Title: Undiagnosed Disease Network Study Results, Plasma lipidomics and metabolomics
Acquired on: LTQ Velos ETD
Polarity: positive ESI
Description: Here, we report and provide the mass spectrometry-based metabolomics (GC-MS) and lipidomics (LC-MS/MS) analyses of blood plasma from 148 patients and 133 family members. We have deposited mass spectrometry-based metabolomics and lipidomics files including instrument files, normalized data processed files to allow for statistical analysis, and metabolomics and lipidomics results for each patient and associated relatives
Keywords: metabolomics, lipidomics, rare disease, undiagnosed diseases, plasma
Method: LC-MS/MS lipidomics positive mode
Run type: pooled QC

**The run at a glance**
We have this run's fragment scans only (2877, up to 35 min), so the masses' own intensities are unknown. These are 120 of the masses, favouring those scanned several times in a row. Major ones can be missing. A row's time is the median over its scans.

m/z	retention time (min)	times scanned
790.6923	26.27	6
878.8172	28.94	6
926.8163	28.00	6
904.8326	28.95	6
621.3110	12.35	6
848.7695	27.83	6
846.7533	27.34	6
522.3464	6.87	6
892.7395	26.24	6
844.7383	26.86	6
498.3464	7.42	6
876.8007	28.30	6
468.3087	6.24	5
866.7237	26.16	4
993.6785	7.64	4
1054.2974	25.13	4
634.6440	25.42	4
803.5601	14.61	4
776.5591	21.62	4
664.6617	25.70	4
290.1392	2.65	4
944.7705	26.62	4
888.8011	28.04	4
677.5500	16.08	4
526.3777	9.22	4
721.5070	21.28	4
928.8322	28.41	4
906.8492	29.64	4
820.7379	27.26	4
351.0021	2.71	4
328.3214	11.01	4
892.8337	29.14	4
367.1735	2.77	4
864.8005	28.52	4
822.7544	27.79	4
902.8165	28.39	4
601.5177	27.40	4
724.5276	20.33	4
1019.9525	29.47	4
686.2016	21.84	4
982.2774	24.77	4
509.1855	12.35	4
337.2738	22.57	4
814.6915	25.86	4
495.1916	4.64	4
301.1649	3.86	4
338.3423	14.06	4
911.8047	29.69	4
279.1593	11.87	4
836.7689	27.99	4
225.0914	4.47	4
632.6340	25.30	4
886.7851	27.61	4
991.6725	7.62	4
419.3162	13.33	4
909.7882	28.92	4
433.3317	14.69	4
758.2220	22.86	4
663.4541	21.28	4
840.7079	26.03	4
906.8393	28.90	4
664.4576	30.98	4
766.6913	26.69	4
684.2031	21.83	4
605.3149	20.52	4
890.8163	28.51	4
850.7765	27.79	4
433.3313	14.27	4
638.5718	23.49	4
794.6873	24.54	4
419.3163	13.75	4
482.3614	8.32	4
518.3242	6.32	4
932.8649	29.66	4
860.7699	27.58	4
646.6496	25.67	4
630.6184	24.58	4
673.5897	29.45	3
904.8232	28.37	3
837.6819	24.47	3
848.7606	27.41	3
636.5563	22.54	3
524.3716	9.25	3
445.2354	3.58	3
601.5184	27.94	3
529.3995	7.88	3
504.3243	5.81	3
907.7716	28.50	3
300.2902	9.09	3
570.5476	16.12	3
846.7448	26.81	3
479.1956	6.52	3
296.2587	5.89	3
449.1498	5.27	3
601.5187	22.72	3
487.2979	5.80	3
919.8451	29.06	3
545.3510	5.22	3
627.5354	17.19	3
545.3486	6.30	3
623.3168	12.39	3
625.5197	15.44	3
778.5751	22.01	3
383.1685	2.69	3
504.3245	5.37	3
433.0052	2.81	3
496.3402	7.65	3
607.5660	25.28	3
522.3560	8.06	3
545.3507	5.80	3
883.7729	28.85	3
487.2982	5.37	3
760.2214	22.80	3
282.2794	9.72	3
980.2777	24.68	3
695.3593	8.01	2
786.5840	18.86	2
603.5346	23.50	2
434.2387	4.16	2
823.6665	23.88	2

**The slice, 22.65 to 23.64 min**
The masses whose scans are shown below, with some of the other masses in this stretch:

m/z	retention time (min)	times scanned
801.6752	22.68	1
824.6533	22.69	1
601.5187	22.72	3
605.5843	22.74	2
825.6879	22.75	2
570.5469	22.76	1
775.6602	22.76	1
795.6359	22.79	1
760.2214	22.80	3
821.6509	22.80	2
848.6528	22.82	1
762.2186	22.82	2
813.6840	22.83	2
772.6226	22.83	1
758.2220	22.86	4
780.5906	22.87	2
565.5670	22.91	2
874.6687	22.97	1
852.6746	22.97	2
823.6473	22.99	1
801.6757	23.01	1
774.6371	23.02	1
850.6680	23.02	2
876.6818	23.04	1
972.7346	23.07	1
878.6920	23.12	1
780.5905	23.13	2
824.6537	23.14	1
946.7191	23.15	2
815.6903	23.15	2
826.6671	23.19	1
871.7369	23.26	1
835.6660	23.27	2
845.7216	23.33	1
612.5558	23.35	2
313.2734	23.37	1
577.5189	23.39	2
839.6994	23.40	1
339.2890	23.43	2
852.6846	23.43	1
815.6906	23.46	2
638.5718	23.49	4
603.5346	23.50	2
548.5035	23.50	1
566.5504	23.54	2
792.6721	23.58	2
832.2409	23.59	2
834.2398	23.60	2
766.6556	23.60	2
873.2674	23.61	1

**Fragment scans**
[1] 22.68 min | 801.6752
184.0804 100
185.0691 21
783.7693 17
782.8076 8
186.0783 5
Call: Best ion formula, uncertain: C46H92N2O6P+. The selected precursor is its M+2 isotope peak.

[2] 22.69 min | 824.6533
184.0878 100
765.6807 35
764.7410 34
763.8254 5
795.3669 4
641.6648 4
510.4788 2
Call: Best ion formula, uncertain: C48H91NO7P+. A better scan would help confirm this.

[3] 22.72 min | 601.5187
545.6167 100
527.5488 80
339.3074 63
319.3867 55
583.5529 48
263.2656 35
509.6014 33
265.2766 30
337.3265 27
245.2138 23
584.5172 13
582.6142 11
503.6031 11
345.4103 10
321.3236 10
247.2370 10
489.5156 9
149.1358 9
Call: Best ion formula, uncertain: C39H69O4+. A better scan would help confirm this.

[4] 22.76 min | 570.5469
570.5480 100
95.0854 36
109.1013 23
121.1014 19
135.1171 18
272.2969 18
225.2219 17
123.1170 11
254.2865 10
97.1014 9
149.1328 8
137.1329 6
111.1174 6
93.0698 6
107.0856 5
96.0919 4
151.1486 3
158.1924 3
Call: Best ion formula, uncertain: C35H72NO4+. A better scan would help confirm this.
Assigned peaks:
m/z 93.0698 C7H9+
m/z 95.0854 C7H11+
m/z 97.1014 C7H13+
m/z 107.0856 C8H11+
m/z 109.1013 C8H13+
m/z 111.1174 C8H15+
m/z 121.1014 C9H13+
m/z 123.1170 C9H15+
m/z 135.1171 C10H15+
m/z 137.1329 C10H17+
m/z 149.1328 C11H17+
m/z 151.1486 C11H19+
m/z 225.2219 C15H29O+
m/z 570.5480 C35H72NO4+ precursor

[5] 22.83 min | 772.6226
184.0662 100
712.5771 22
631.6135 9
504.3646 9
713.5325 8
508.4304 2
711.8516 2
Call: Best ion formula, uncertain: C44H87NO7P+.

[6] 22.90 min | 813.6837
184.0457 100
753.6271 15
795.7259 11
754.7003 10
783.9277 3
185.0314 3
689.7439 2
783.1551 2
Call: Best ion formula, uncertain: C47H94N2O6P+. Much of the strong signal is not assigned to this ion.

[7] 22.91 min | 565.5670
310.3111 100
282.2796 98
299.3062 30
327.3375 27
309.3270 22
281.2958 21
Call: Likely N-[2-(hexadecanoylamino)ethyl]octadecanamide, CCCCCCCCCCCCCCCCCC(=O)NCCNC(=O)CCCCCCCCCCCCCCC or a close isomer (C36H72N2O2, [M+H]+). Likely class: Fatty Acyls.
Assigned peaks:
m/z 281.2958 C18H37N2+
m/z 282.2796 C18H36NO+
m/z 299.3062 C18H39N2O+
m/z 309.3270 C20H41N2+
m/z 310.3111 C20H40NO+
m/z 327.3375 C20H43N2O+

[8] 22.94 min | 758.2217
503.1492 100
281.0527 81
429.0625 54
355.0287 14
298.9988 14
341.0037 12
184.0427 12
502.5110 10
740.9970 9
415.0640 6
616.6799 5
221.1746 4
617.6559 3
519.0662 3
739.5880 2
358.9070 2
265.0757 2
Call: Reads as siloxane background ion. A better scan would help confirm this.

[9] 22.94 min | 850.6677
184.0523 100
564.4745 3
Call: Probably PC 42:3, C50H94NO8P, as [M+H-H2O]+.

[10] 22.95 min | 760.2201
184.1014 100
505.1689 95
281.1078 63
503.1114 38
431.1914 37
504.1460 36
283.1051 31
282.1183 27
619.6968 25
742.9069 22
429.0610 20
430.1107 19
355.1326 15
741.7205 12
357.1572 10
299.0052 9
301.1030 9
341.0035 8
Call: Reads as siloxane background ion. A better scan would help confirm this.

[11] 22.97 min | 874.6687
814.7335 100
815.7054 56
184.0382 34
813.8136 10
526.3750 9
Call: Best ion formula, uncertain: C52H93NO7P+. A better scan would help confirm this.

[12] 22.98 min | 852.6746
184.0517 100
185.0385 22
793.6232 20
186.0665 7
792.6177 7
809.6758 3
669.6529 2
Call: Best ion formula, uncertain: C50H93NO7P+. The selected precursor is its M+2 isotope peak.

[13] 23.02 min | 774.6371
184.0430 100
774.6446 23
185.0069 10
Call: Best ion formula, uncertain: C44H89NO7P+. A better scan would help confirm this.

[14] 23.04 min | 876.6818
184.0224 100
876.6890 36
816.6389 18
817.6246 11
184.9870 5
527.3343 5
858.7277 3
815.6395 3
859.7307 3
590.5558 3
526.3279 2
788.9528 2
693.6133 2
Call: Best ion formula, uncertain: C52H95NO7P+. A better scan would help confirm this.

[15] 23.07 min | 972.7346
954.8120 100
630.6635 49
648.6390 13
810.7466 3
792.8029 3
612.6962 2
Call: Best ion formula, uncertain: C54H102NO13+. Much of the strong signal is not assigned to this ion.

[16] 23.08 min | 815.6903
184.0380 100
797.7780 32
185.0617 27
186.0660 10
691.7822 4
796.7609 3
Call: Best ion formula, uncertain: C47H94N2O6P+. The selected precursor is its M+2 isotope peak.

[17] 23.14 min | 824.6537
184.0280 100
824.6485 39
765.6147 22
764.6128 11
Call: Best ion formula, uncertain: C48H91NO7P+. A better scan would help confirm this.
Assigned peaks:
m/z 184.0280 C8H9O3P+•
m/z 765.6147 C46H86O6P+ (loss of C2H5NO)
m/z 824.6485 C48H91NO7P+ precursor

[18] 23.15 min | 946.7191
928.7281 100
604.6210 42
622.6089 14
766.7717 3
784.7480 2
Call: Composition C52H100NO13+; not identified further. A better scan would help confirm this. Much of the strong signal is not assigned to this ion.

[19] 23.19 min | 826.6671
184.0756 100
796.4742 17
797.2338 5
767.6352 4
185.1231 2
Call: Probably PC O-40:3, C48H92NO7P, as [M+H]+.
Assigned peaks:
m/z 184.0756 C12H10NO+

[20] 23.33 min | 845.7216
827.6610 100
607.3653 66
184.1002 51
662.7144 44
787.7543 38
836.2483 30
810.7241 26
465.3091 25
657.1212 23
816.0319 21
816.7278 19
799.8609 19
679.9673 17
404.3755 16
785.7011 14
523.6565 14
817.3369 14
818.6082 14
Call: Mass differences fit C2H4O2 to 785.7011.

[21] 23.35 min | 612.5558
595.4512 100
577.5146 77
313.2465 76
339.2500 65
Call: Best ion formula, uncertain: C37H74NO5+. Much of the strong signal is not assigned to this ion.

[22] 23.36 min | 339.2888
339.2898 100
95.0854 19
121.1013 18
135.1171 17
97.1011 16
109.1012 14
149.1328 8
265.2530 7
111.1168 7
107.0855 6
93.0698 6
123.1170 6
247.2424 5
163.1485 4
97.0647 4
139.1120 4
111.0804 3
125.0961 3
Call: Composition C21H39O3+; not identified further.
Assigned peaks:
m/z 93.0698 C7H9+
m/z 95.0854 C7H11+
m/z 97.0647 C6H9O+
m/z 97.1011 C7H13+
m/z 107.0855 C8H11+
m/z 109.1012 C8H13+
m/z 111.0804 C7H11O+
m/z 111.1168 C8H15+
m/z 121.1013 C9H13+
m/z 123.1170 C9H15+
m/z 125.0961 C8H13O+
m/z 135.1171 C10H15+
m/z 139.1120 C9H15O+
m/z 149.1328 C11H17+
m/z 163.1485 C12H19+
m/z 247.2424 C18H31+ (loss of C3H8O3)
m/z 265.2530 C18H33O+ (loss of C3H6O2)
m/z 339.2898 C21H39O3+ precursor

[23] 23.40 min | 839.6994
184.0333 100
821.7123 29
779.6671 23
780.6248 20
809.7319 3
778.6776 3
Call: Best ion formula, uncertain: C49H96N2O6P+. A better scan would help confirm this. Much of the strong signal is not assigned to this ion.

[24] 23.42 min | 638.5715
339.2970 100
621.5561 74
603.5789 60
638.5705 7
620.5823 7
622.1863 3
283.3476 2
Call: Best ion formula, uncertain: C39H76NO5+. A better scan would help confirm this. Much of the strong signal is not assigned to this ion.

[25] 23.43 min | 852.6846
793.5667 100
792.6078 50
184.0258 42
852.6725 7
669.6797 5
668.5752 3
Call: Best ion formula, uncertain: C50H95NO7P+. A better scan would help confirm this. Much of the strong signal is not assigned to this ion.

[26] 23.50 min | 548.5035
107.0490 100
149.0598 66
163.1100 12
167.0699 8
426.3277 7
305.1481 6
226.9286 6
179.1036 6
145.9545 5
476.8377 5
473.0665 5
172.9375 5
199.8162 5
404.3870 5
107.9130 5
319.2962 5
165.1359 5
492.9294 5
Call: Likely Irganox 1076, CCCCCCCCCCCCCCCCCCOC(=O)CCc1cc(C(C)(C)C)c(O)c(C(C)(C)C)c1 or a close isomer (C35H62O3, [M+NH4]+). Likely class: Fatty Acyls. A better scan would help confirm this.
Assigned peaks:
m/z 107.0490 C7H7O+
m/z 149.0598 C9H9O2+
m/z 167.0699 C9H11O3+

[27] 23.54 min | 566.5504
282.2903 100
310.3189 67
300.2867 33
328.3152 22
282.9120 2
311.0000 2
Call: Composition C36H72NO3+; not identified further. A better scan would help confirm this.

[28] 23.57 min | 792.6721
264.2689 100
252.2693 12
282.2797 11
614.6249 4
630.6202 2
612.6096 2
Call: Probably HexCer 42:2;O2, C48H91NO8, as [M+H-H2O]+.
Assigned peaks:
m/z 252.2693 C17H34N+
m/z 264.2689 C18H34N+
m/z 282.2797 C18H36NO+
m/z 614.6249 C42H80NO+

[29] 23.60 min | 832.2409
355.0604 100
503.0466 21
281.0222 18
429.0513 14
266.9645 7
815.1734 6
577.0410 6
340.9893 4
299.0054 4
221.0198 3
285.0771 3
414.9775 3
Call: Reads as siloxane background ion. A better scan would help confirm this.

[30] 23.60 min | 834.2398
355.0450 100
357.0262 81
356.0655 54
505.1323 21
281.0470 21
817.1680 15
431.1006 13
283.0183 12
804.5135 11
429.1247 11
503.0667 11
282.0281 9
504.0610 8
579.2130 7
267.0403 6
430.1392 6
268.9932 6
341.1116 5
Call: Reads as siloxane background ion. A better scan would help confirm this.

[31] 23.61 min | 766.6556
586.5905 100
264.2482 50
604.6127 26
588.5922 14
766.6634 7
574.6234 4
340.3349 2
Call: Probably HexCer 40:1;O2, C46H89NO8, as [M+H-H2O]+.
Assigned peaks:
m/z 586.5905 C40H76NO+
m/z 766.6634 C46H88NO7+ precursor

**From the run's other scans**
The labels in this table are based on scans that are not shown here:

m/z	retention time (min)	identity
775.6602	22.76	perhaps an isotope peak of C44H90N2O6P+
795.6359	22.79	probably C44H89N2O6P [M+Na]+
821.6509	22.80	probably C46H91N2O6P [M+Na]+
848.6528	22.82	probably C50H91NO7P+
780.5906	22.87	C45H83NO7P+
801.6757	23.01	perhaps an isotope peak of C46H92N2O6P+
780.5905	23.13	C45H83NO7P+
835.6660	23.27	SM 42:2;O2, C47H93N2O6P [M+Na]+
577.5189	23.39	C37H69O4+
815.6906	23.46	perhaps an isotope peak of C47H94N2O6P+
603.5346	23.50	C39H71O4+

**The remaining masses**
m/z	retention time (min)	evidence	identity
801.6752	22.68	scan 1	perhaps an isotope peak of C46H92N2O6P+
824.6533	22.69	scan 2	tentatively C48H91NO7P+
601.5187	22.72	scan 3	tentatively C39H69O4+
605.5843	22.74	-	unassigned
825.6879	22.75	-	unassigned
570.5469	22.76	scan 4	tentatively C35H72NO4+
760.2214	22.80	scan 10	probably a siloxane background ion
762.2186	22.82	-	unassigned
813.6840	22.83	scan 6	tentatively C47H94N2O6P+ (the spectrum may be mixed)
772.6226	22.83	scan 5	tentatively C44H87NO7P+
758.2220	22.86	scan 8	probably a siloxane background ion
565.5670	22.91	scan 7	likely N-[2-(hexadecanoylamino)ethyl]octadecanamide or an isomer, C36H72N2O2 [M+H]+, usually a lab contaminant
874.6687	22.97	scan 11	tentatively C52H93NO7P+
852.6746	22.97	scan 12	perhaps an isotope peak of C50H93NO7P+
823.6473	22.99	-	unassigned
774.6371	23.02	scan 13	tentatively C44H89NO7P+
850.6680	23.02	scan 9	likely PC 42:3, C50H94NO8P [M+H-H2O]+
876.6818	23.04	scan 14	tentatively C52H95NO7P+
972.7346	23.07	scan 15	tentatively C54H102NO13+ (the spectrum may be mixed)
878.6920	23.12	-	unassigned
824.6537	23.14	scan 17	tentatively C48H91NO7P+
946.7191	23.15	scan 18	probably C52H100NO13+ (the spectrum may be mixed)
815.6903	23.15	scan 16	perhaps an isotope peak of C47H94N2O6P+
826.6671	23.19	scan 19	likely PC O-40:3, C48H92NO7P [M+H]+
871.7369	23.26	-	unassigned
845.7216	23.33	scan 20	unassigned
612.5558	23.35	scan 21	tentatively C37H74NO5+ (the spectrum may be mixed)
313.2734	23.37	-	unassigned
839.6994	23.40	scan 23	tentatively C49H96N2O6P+ (the spectrum may be mixed)
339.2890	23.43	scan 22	C21H39O3+
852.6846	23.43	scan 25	tentatively C50H95NO7P+ (the spectrum may be mixed)
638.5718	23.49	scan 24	tentatively C39H76NO5+ (the spectrum may be mixed)
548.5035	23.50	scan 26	likely Irganox 1076 or an isomer, C35H62O3 [M+NH4]+, usually a lab contaminant
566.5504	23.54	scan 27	probably C36H72NO3+
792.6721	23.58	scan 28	likely HexCer 42:2;O2, C48H91NO8 [M+H-H2O]+
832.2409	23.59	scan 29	probably a siloxane background ion
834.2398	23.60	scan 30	probably a siloxane background ion
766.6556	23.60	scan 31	likely HexCer 40:1;O2, C46H89NO8 [M+H-H2O]+
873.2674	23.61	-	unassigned